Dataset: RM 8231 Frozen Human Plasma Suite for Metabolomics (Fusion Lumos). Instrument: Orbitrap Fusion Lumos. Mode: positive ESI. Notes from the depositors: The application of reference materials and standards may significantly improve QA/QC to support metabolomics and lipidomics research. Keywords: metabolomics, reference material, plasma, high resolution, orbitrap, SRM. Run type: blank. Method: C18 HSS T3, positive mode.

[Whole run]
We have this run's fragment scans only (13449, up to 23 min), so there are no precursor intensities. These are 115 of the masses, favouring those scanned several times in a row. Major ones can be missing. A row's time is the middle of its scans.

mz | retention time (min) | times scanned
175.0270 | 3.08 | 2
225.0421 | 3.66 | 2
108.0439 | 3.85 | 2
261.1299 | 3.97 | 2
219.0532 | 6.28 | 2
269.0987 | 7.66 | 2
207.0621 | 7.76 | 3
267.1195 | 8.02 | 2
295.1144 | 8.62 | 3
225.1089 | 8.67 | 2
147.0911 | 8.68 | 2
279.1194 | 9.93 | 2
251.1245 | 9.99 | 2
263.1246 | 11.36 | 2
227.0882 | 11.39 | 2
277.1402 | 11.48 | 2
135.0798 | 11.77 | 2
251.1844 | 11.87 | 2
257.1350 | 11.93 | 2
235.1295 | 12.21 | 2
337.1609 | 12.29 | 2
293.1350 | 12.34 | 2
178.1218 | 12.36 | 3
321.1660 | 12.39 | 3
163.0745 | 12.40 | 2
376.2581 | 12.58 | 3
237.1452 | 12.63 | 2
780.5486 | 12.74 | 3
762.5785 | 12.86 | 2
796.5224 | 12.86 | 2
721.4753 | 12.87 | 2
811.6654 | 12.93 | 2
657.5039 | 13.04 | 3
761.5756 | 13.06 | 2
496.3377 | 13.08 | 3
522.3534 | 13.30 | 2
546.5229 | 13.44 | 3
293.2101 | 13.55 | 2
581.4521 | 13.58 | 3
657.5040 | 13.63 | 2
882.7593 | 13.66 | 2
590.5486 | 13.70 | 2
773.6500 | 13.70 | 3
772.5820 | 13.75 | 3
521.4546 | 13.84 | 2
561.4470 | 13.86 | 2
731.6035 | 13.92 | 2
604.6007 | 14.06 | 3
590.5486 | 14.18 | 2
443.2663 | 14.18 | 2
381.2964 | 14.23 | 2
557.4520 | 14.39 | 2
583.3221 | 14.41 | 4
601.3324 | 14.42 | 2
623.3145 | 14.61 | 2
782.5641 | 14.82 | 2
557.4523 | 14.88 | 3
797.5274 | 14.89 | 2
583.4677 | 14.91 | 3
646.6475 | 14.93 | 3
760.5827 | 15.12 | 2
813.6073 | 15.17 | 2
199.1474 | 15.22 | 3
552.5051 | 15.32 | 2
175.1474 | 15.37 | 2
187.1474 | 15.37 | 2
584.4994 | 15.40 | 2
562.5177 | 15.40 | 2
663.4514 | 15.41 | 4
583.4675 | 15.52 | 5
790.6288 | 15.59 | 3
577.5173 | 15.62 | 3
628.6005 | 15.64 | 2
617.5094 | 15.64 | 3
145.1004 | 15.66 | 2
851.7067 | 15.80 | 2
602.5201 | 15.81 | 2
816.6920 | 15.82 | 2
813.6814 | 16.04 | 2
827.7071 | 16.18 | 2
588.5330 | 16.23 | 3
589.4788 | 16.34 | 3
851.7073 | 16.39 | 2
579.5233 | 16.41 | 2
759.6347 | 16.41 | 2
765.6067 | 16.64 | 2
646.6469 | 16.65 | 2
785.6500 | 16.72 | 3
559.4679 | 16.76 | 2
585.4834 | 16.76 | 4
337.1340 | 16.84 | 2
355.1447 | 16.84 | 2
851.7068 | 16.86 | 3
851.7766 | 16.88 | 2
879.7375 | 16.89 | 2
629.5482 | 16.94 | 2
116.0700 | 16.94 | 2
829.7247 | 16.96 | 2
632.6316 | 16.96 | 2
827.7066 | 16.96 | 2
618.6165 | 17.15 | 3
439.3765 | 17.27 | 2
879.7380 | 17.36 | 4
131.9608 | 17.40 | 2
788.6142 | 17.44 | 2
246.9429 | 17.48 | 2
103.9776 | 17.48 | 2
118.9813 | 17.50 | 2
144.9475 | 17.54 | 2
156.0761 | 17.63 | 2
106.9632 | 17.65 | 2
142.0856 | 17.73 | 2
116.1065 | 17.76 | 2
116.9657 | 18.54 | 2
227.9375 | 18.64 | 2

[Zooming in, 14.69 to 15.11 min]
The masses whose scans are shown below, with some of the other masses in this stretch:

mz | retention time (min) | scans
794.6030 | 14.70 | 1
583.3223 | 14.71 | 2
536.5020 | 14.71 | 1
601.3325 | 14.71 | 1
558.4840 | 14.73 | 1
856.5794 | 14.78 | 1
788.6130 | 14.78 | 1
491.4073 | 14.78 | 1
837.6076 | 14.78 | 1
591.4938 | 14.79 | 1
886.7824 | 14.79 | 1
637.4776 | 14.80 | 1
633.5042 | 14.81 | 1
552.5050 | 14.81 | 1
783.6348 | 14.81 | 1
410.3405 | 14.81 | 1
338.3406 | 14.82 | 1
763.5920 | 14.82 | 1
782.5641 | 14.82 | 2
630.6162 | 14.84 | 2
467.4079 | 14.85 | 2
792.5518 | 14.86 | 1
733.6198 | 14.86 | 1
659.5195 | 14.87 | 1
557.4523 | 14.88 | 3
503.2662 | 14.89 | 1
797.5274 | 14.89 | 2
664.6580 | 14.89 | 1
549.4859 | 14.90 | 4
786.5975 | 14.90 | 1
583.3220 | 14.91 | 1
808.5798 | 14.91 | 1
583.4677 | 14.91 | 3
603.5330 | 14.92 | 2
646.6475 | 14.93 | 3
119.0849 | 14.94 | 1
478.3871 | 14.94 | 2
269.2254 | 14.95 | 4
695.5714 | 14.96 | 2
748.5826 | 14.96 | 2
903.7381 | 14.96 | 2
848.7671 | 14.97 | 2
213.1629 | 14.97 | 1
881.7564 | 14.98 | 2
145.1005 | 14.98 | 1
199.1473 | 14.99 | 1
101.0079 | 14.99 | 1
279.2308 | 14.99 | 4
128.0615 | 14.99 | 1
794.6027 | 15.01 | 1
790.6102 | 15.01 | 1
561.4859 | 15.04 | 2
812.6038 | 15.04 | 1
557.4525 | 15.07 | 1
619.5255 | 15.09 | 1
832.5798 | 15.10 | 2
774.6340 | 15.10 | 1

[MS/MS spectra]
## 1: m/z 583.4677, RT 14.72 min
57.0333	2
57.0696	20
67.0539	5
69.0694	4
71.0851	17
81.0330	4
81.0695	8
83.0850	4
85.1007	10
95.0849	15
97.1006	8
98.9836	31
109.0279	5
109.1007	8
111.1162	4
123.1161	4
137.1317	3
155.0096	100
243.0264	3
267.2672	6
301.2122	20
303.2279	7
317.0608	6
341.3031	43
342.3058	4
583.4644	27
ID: Tentative composition C36H64NaO4+.
Annotated peaks:
  57.0696 C4H9+
  67.0539 C5H7+
  69.0694 C5H9+
  71.0851 C5H11+
  81.0695 C6H9+
  85.1007 C6H13+
  95.0849 C7H11+
  97.1006 C7H13+
  109.0279 C6H5O2+
  109.1007 C8H13+
  267.2672 C18H35O+
  301.2122 C18H30NaO2+
  303.2279 C18H32NaO2+
  341.3031 C21H41O3+
  583.4644 precursor

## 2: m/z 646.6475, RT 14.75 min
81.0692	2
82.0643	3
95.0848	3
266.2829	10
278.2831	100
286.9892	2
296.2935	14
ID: Ion C43H84NO2+, likely [M+H-H2O]+ of C43H85NO3; structure open.
Annotated peaks:
  266.2829 C18H36N+
  278.2831 C19H36N+
  296.2935 C19H38NO+

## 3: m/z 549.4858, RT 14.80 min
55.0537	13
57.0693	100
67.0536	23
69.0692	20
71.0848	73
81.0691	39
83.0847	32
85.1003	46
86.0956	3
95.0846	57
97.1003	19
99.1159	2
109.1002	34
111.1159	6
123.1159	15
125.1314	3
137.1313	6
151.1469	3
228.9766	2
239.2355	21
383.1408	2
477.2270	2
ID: Ion formula C35H65O4+; adduct and structure open.
Annotated peaks:
  55.0537 C4H7+
  57.0693 C4H9+
  67.0536 C5H7+
  69.0692 C5H9+
  71.0848 C5H11+
  81.0691 C6H9+
  83.0847 C6H11+
  85.1003 C6H13+
  95.0846 C7H11+
  97.1003 C7H13+
  109.1002 C8H13+
  111.1159 C8H15+
  123.1159 C9H15+
  137.1313 C10H17+
  239.2355 C16H31O+

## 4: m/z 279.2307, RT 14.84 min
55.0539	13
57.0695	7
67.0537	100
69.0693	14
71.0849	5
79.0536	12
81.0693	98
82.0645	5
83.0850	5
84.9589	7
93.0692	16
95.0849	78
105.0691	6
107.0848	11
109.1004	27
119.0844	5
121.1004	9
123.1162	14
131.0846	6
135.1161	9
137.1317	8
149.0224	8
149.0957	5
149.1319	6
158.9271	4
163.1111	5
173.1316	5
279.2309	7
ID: Ion formula C18H31O2+; adduct and structure open.
Annotated peaks:
  55.0539 C4H7+
  57.0695 C4H9+
  67.0537 C5H7+
  69.0693 C5H9+
  71.0849 C5H11+
  79.0536 C6H7+
  81.0693 C6H9+ (loss of C12H22O2)
  83.0850 C6H11+ (loss of C12H20O2)
  93.0692 C7H9+ (loss of C11H22O2)
  95.0849 C7H11+ (loss of C11H20O2)
  105.0691 C8H9+ (loss of C10H22O2)
  107.0848 C8H11+ (loss of C10H20O2)
  109.1004 C8H13+ (loss of C10H18O2)
  119.0844 C9H11+ (loss of C9H20O2)
  121.1004 C9H13+ (loss of C9H18O2)
  123.1162 C9H15+ (loss of C9H16O2)
  131.0846 C10H11+
  135.1161 C10H15+ (loss of C8H16O2)
  137.1317 C10H17+ (loss of C8H14O2)
  149.0957 C10H13O+ (loss of C8H18O)
  149.1319 C11H17+ (loss of C7H14O2)
  163.1111 C11H15O+ (loss of C7H16O)
  279.2309 precursor

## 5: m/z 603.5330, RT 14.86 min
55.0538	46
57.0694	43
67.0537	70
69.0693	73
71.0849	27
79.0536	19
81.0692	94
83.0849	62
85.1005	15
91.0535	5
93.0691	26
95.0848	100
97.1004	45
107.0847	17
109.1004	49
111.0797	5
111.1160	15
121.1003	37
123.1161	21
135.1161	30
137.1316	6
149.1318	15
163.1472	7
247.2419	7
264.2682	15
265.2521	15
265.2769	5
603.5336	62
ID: Ion C39H71O4+, likely [M+H-H2O]+ of C39H72O5; structure open.
Annotated peaks:
  55.0538 C4H7+
  57.0694 C4H9+
  67.0537 C5H7+
  69.0693 C5H9+
  71.0849 C5H11+
  79.0536 C6H7+
  81.0692 C6H9+
  83.0849 C6H11+
  85.1005 C6H13+
  91.0535 C7H7+
  93.0691 C7H9+
  95.0848 C7H11+
  97.1004 C7H13+
  107.0847 C8H11+
  109.1004 C8H13+
  111.0797 C7H11O+
  111.1160 C8H15+
  121.1003 C9H13+
  123.1161 C9H15+
  135.1161 C10H15+
  137.1316 C10H17+
  149.1318 C11H17+
  163.1472 C12H19+
  603.5336 precursor

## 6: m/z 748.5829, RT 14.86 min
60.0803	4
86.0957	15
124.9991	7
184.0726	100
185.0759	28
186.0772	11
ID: [M+H]+ of PC 33:0, C41H82NO8P (rule-based lipid annotation).
Annotated peaks:
  60.0803 C3H10N+
  86.0957 C5H12N+
  124.9991 C2H6O4P+
  184.0726 C5H15NO4P+

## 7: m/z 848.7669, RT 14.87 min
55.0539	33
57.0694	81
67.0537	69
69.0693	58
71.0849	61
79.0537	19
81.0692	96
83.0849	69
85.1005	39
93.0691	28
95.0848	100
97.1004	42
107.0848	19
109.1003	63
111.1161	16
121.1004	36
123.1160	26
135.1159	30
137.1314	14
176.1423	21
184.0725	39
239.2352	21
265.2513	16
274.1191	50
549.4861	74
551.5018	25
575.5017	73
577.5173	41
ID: Precursor ion composition C53H102NO6+; no structure assigned.
Annotated peaks:
  55.0539 C4H7+
  57.0694 C4H9+
  67.0537 C5H7+
  69.0693 C5H9+
  71.0849 C5H11+
  79.0537 C6H7+
  81.0692 C6H9+
  83.0849 C6H11+
  85.1005 C6H13+
  93.0691 C7H9+
  95.0848 C7H11+
  97.1004 C7H13+
  107.0848 C8H11+
  109.1003 C8H13+
  111.1161 C8H15+
  121.1004 C9H13+
  123.1160 C9H15+
  135.1159 C10H15+
  137.1314 C10H17+
  176.1423 C12H18N+
  239.2352 C16H31O+
  265.2513 C18H33O+

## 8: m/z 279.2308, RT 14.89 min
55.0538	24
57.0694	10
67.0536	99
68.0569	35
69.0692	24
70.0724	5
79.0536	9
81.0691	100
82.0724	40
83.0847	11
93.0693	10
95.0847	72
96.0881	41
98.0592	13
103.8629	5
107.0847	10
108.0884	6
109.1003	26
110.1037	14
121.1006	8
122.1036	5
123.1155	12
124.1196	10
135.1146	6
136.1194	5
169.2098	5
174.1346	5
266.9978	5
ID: Ion formula C18H31O2+; adduct and structure open.
Annotated peaks:
  55.0538 C4H7+
  57.0694 C4H9+
  67.0536 C5H7+
  69.0692 C5H9+
  79.0536 C6H7+
  81.0691 C6H9+ (loss of C12H22O2)
  83.0847 C6H11+ (loss of C12H20O2)
  93.0693 C7H9+ (loss of C11H22O2)
  95.0847 C7H11+ (loss of C11H20O2)
  107.0847 C8H11+ (loss of C10H20O2)
  109.1003 C8H13+ (loss of C10H18O2)
  121.1006 C9H13+ (loss of C9H18O2)
  123.1155 C9H15+ (loss of C9H16O2)

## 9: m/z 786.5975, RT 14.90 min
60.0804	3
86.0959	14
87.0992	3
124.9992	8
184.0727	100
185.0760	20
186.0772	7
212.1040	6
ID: phosphatidylcholine; PC 36:2; C44H84NO8P; [M+H]+. Sum composition; the individual chains are not resolved.
Annotated peaks:
  86.0959 C5H12N+
  124.9992 C2H6O4P+
  184.0727 C5H15NO4P+
  212.1040 C7H19NO4P+

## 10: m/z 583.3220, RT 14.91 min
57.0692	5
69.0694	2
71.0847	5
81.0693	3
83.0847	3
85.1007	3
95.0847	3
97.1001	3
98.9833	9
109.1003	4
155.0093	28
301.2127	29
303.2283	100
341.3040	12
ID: Tentative composition C27H52O11P+. This scan alone may not settle the call. Much of the strong signal is not assigned to this ion.

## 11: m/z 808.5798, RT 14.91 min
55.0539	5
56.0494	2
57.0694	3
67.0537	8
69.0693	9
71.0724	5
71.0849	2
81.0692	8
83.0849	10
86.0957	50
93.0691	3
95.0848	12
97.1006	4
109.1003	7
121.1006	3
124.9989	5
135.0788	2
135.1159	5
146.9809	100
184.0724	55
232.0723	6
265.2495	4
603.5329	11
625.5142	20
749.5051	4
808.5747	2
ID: Comes out with scan 9, and the two masses fit one molecule, C44H84NO8P, as [M+H]+ there and [M+Na]+ here. So this ion is probably C44H84NNaO8P+.
Annotated peaks:
  55.0539 C4H7+
  67.0537 C5H7+
  69.0693 C5H9+
  81.0692 C6H9+
  83.0849 C6H11+
  86.0957 C5H12N+
  95.0848 C7H11+
  97.1006 C7H13+
  109.1003 C8H13+
  135.1159 C10H15+
  146.9809 C2H5NaO4P+
  603.5329 C42H69NO+•
  808.5747 precursor

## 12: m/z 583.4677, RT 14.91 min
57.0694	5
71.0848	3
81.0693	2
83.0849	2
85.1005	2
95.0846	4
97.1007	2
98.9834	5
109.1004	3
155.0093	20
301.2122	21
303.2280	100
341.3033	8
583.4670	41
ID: Tentative composition C36H64NaO4+.
Annotated peaks:
  57.0694 C4H9+
  301.2122 C18H30NaO2+
  303.2280 C18H32NaO2+
  341.3033 C21H41O3+
  583.4670 precursor

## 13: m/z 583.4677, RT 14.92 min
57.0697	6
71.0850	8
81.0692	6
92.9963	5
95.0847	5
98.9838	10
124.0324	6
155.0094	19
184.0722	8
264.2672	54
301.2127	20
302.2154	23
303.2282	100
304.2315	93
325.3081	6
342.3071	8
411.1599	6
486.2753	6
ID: Tentative composition C36H64NaO4+. This scan alone may not settle the call. Much of the strong signal is not assigned to this ion.

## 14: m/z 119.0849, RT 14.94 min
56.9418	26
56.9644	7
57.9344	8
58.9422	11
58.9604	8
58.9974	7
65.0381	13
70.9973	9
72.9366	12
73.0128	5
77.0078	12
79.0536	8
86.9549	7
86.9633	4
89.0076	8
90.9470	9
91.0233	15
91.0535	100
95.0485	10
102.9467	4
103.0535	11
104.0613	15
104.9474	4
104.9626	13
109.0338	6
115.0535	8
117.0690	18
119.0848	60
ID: Tentative composition C9H11+.
Annotated peaks:
  65.0381 C5H5+ (loss of C4H6)
  79.0536 C6H7+ (loss of C3H4)
  91.0535 C7H7+ (loss of C2H4)
  103.0535 C8H7+ (loss of CH4)
  104.0613 C8H8+•
  119.0848 precursor

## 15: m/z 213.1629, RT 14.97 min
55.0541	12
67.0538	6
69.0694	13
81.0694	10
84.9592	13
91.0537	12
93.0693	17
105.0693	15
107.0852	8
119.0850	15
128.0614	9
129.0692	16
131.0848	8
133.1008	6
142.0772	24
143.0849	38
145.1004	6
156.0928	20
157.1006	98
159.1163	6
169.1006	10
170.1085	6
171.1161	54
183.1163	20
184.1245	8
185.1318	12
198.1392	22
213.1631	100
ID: Ion formula C16H21+; adduct and structure open.
Annotated peaks:
  55.0541 C4H7+ (loss of C12H14)
  67.0538 C5H7+ (loss of C11H14)
  69.0694 C5H9+ (loss of C11H12)
  81.0694 C6H9+ (loss of C10H12)
  91.0537 C7H7+ (loss of C9H14)
  93.0693 C7H9+ (loss of C9H12)
  105.0693 C8H9+ (loss of C8H12)
  107.0852 C8H11+ (loss of C8H10)
  119.0850 C9H11+ (loss of C7H10)
  129.0692 C10H9+ (loss of C6H12)
  131.0848 C10H11+ (loss of C6H10)
  133.1008 C10H13+ (loss of C6H8)
  142.0772 C11H10+•
  143.0849 C11H11+ (loss of C5H10)
  145.1004 C11H13+ (loss of C5H8)
  156.0928 C12H12+•
  157.1006 C12H13+ (loss of C4H8)
  159.1163 C12H15+ (loss of C4H6)
  169.1006 C13H13+ (loss of C3H8)
  171.1161 C13H15+ (loss of C3H6)
  183.1163 C14H15+ (loss of C2H6)
  185.1318 C14H17+ (loss of C2H4)
  198.1392 C15H18+•
  213.1631 precursor

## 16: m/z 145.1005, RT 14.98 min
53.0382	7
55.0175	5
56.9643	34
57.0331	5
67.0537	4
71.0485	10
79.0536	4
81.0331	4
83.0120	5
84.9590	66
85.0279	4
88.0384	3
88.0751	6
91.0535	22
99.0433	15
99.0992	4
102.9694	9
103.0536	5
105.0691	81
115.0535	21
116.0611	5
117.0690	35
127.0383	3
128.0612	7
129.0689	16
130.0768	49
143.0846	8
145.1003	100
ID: Ion formula C11H13+; adduct and structure open.
Annotated peaks:
  53.0382 C4H5+ (loss of C7H8)
  67.0537 C5H7+ (loss of C6H6)
  79.0536 C6H7+ (loss of C5H6)
  91.0535 C7H7+ (loss of C4H6)
  103.0536 C8H7+ (loss of C3H6)
  105.0691 C8H9+ (loss of C3H4)
  115.0535 C9H7+ (loss of C2H6)
  117.0690 C9H9+ (loss of C2H4)
  129.0689 C10H9+ (loss of CH4)
  130.0768 C10H10+•
  145.1003 precursor

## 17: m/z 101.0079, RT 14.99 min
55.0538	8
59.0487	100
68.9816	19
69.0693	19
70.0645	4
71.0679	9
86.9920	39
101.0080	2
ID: Reads as magnesium adduct ion (MgC2H5O3+). This scan alone may not settle the call.

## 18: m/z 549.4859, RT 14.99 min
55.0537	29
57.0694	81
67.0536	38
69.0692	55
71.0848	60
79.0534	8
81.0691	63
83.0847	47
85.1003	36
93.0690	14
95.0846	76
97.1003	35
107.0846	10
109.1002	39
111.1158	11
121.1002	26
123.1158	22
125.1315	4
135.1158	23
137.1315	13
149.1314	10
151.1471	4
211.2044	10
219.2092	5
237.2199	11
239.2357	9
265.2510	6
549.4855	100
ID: Ion C35H65O4+, likely [M+H-H2O]+ of C35H66O5; structure open.
Annotated peaks:
  55.0537 C4H7+
  57.0694 C4H9+
  67.0536 C5H7+
  69.0692 C5H9+
  71.0848 C5H11+
  79.0534 C6H7+
  81.0691 C6H9+
  83.0847 C6H11+
  85.1003 C6H13+
  93.0690 C7H9+
  95.0846 C7H11+
  97.1003 C7H13+
  107.0846 C8H11+
  109.1002 C8H13+
  111.1158 C8H15+
  121.1002 C9H13+
  123.1158 C9H15+
  125.1315 C9H17+
  135.1158 C10H15+
  137.1315 C10H17+
  149.1314 C11H17+
  151.1471 C11H19+
  211.2044 C14H27O+
  219.2092 C16H27+
  237.2199 C16H29O+
  239.2357 C16H31O+
  265.2510 C18H33O+
  549.4855 precursor

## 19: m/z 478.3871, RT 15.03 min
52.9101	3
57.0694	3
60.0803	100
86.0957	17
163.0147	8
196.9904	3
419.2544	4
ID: Tentative composition C29H52NO4+. This scan alone may not settle the call.
Annotated peaks:
  60.0803 C3H10N+
  86.0957 C5H12N+

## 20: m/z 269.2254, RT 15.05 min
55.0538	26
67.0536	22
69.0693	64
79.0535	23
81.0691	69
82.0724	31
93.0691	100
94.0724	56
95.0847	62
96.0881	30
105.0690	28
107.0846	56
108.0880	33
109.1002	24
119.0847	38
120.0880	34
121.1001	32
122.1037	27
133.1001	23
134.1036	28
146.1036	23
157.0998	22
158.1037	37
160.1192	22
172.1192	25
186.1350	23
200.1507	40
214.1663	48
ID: Tentative composition C20H29+.
Annotated peaks:
  55.0538 C4H7+
  67.0536 C5H7+
  69.0693 C5H9+
  79.0535 C6H7+ (loss of C14H22)
  81.0691 C6H9+ (loss of C14H20)
  93.0691 C7H9+ (loss of C13H20)
  95.0847 C7H11+ (loss of C13H18)
  105.0690 C8H9+ (loss of C12H20)
  107.0846 C8H11+ (loss of C12H18)
  109.1002 C8H13+ (loss of C12H16)
  119.0847 C9H11+ (loss of C11H18)
  121.1001 C9H13+ (loss of C11H16)
  133.1001 C10H13+ (loss of C10H16)
  157.0998 C12H13+ (loss of C8H16)

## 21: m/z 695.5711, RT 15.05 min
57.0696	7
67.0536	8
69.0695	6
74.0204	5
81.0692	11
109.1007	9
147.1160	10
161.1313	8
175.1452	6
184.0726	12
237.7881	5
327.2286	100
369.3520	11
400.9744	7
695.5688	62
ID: Probably CE 20:4, C47H76O2, as [M+Na]+.
Annotated peaks:
  57.0696 C4H9+
  67.0536 C5H7+
  69.0695 C5H9+
  81.0692 C6H9+
  109.1007 C8H13+
  147.1160 C11H15+
  161.1313 C12H17+
  327.2286 C22H31O2+
  695.5688 precursor

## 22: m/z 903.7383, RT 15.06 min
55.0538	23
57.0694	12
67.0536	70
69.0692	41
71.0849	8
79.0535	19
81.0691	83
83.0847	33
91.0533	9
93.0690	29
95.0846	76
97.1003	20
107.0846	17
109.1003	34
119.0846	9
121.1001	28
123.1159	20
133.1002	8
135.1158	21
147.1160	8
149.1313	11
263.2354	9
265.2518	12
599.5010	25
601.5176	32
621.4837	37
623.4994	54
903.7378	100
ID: Ion C57H100NaO6+, likely [M+Na]+ of C57H100O6; structure open.
Annotated peaks:
  55.0538 C4H7+
  57.0694 C4H9+
  67.0536 C5H7+
  69.0692 C5H9+
  71.0849 C5H11+
  79.0535 C6H7+
  81.0691 C6H9+
  83.0847 C6H11+
  91.0533 C7H7+
  93.0690 C7H9+
  95.0846 C7H11+
  97.1003 C7H13+
  107.0846 C8H11+
  109.1003 C8H13+
  119.0846 C9H11+
  121.1001 C9H13+
  123.1159 C9H15+
  133.1002 C10H13+
  135.1158 C10H15+
  147.1160 C11H15+
  149.1313 C11H17+
  263.2354 C18H31O+
  599.5010 C39H67O4+
  621.4837 C41H65O4+
  623.4994 C41H67O4+
  903.7378 precursor

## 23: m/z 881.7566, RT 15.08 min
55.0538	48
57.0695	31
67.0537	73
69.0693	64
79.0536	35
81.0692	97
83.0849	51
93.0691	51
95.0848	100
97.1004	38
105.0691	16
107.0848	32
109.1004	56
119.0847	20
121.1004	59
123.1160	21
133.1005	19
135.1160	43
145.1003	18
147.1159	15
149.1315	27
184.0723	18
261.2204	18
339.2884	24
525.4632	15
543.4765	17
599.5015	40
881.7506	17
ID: Ion C55H102NaO6+, likely [M+Na]+ of C55H102O6; structure open. This scan alone may not settle the call.
Annotated peaks:
  55.0538 C4H7+
  57.0695 C4H9+
  67.0537 C5H7+
  69.0693 C5H9+
  79.0536 C6H7+
  81.0692 C6H9+
  83.0849 C6H11+
  93.0691 C7H9+
  95.0848 C7H11+
  97.1004 C7H13+
  105.0691 C8H9+
  107.0848 C8H11+
  109.1004 C8H13+
  119.0847 C9H11+
  121.1004 C9H13+
  123.1160 C9H15+
  133.1005 C10H13+
  135.1160 C10H15+
  145.1003 C11H13+
  147.1159 C11H15+
  149.1315 C11H17+
  525.4632 C36H61O2+
  881.7506 precursor

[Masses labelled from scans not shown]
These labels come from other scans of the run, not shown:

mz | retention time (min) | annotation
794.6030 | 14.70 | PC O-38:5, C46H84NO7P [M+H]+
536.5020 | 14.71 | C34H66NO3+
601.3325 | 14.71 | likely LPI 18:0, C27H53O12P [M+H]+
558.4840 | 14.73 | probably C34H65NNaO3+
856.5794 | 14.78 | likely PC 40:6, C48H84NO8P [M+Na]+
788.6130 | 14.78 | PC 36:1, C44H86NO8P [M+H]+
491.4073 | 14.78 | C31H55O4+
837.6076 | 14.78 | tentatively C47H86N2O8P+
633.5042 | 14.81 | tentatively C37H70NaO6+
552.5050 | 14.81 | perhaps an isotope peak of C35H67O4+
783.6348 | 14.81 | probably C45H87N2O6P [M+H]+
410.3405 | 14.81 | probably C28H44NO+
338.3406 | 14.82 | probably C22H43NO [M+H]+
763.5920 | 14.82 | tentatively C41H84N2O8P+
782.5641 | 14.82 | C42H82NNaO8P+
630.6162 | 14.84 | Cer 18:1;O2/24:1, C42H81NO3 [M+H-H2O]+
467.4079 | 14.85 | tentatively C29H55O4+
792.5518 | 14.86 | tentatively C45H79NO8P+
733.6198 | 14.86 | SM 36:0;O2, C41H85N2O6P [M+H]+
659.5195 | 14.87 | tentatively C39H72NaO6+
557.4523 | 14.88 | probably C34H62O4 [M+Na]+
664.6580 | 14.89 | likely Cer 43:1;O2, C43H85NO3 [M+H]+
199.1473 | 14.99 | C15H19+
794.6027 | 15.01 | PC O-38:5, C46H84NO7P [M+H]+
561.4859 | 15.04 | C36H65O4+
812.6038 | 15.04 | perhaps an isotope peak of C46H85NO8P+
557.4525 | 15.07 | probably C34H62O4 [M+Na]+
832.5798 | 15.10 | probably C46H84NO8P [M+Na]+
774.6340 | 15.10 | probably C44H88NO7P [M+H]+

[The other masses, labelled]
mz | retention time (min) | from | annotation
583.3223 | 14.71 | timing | probably [M+H-H2O]+ of the molecule that gives 601.3325 (likely LPI 18:0)
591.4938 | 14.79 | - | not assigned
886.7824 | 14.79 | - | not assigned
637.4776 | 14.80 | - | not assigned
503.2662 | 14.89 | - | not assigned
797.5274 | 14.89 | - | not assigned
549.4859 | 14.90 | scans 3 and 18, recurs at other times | probably C35H66O5 [M+H-H2O]+ (perhaps background, or a peak's tail)
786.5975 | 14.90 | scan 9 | PC 36:2, C44H84NO8P [M+H]+
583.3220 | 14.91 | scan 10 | tentatively C27H52O11P+ (the spectrum may be mixed)
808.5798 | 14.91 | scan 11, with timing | probably [M+Na]+ of the molecule that gives 786.5975 (PC 36:2)
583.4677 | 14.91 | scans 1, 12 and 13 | tentatively C36H64NaO4+
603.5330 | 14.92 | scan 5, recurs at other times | probably C39H72O5 [M+H-H2O]+ (perhaps background, or a peak's tail)
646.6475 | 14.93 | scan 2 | probably C43H85NO3 [M+H-H2O]+
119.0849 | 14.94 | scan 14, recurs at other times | tentatively C9H11+ (perhaps background, or a peak's tail)
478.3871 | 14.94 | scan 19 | tentatively C29H52NO4+
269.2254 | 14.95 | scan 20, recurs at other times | tentatively C20H29+ (perhaps background, or a peak's tail)
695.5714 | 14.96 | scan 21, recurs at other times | likely CE 20:4, C47H76O2 [M+Na]+ (perhaps background, or a peak's tail)
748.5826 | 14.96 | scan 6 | PC 33:0, C41H82NO8P [M+H]+
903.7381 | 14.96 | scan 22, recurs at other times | probably C57H100O6 [M+Na]+ (perhaps background, or a peak's tail)
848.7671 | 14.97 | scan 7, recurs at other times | C53H102NO6+ (perhaps background, or a peak's tail)
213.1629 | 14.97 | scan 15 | C16H21+
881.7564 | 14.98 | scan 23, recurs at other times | probably C55H102O6 [M+Na]+ (perhaps background, or a peak's tail)
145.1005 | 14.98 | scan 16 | C11H13+
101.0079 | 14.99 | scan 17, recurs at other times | probably a magnesium adduct ion (perhaps background, or a peak's tail)
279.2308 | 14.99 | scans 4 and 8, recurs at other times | C18H31O2+ (perhaps background, or a peak's tail)
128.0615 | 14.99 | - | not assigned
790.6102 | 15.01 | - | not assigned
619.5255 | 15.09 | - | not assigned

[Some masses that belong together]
- At 14.71 min, 2 masses probably come from one molecule, likely LPI 18:0 (C27H53O12P): 601.3325 [M+H]+ and 583.3223 [M+H-H2O]+.
- At 14.90 min, 2 masses probably come from one molecule, PC 36:2 (C44H84NO8P): 786.5975 [M+H]+ and 808.5798 [M+Na]+.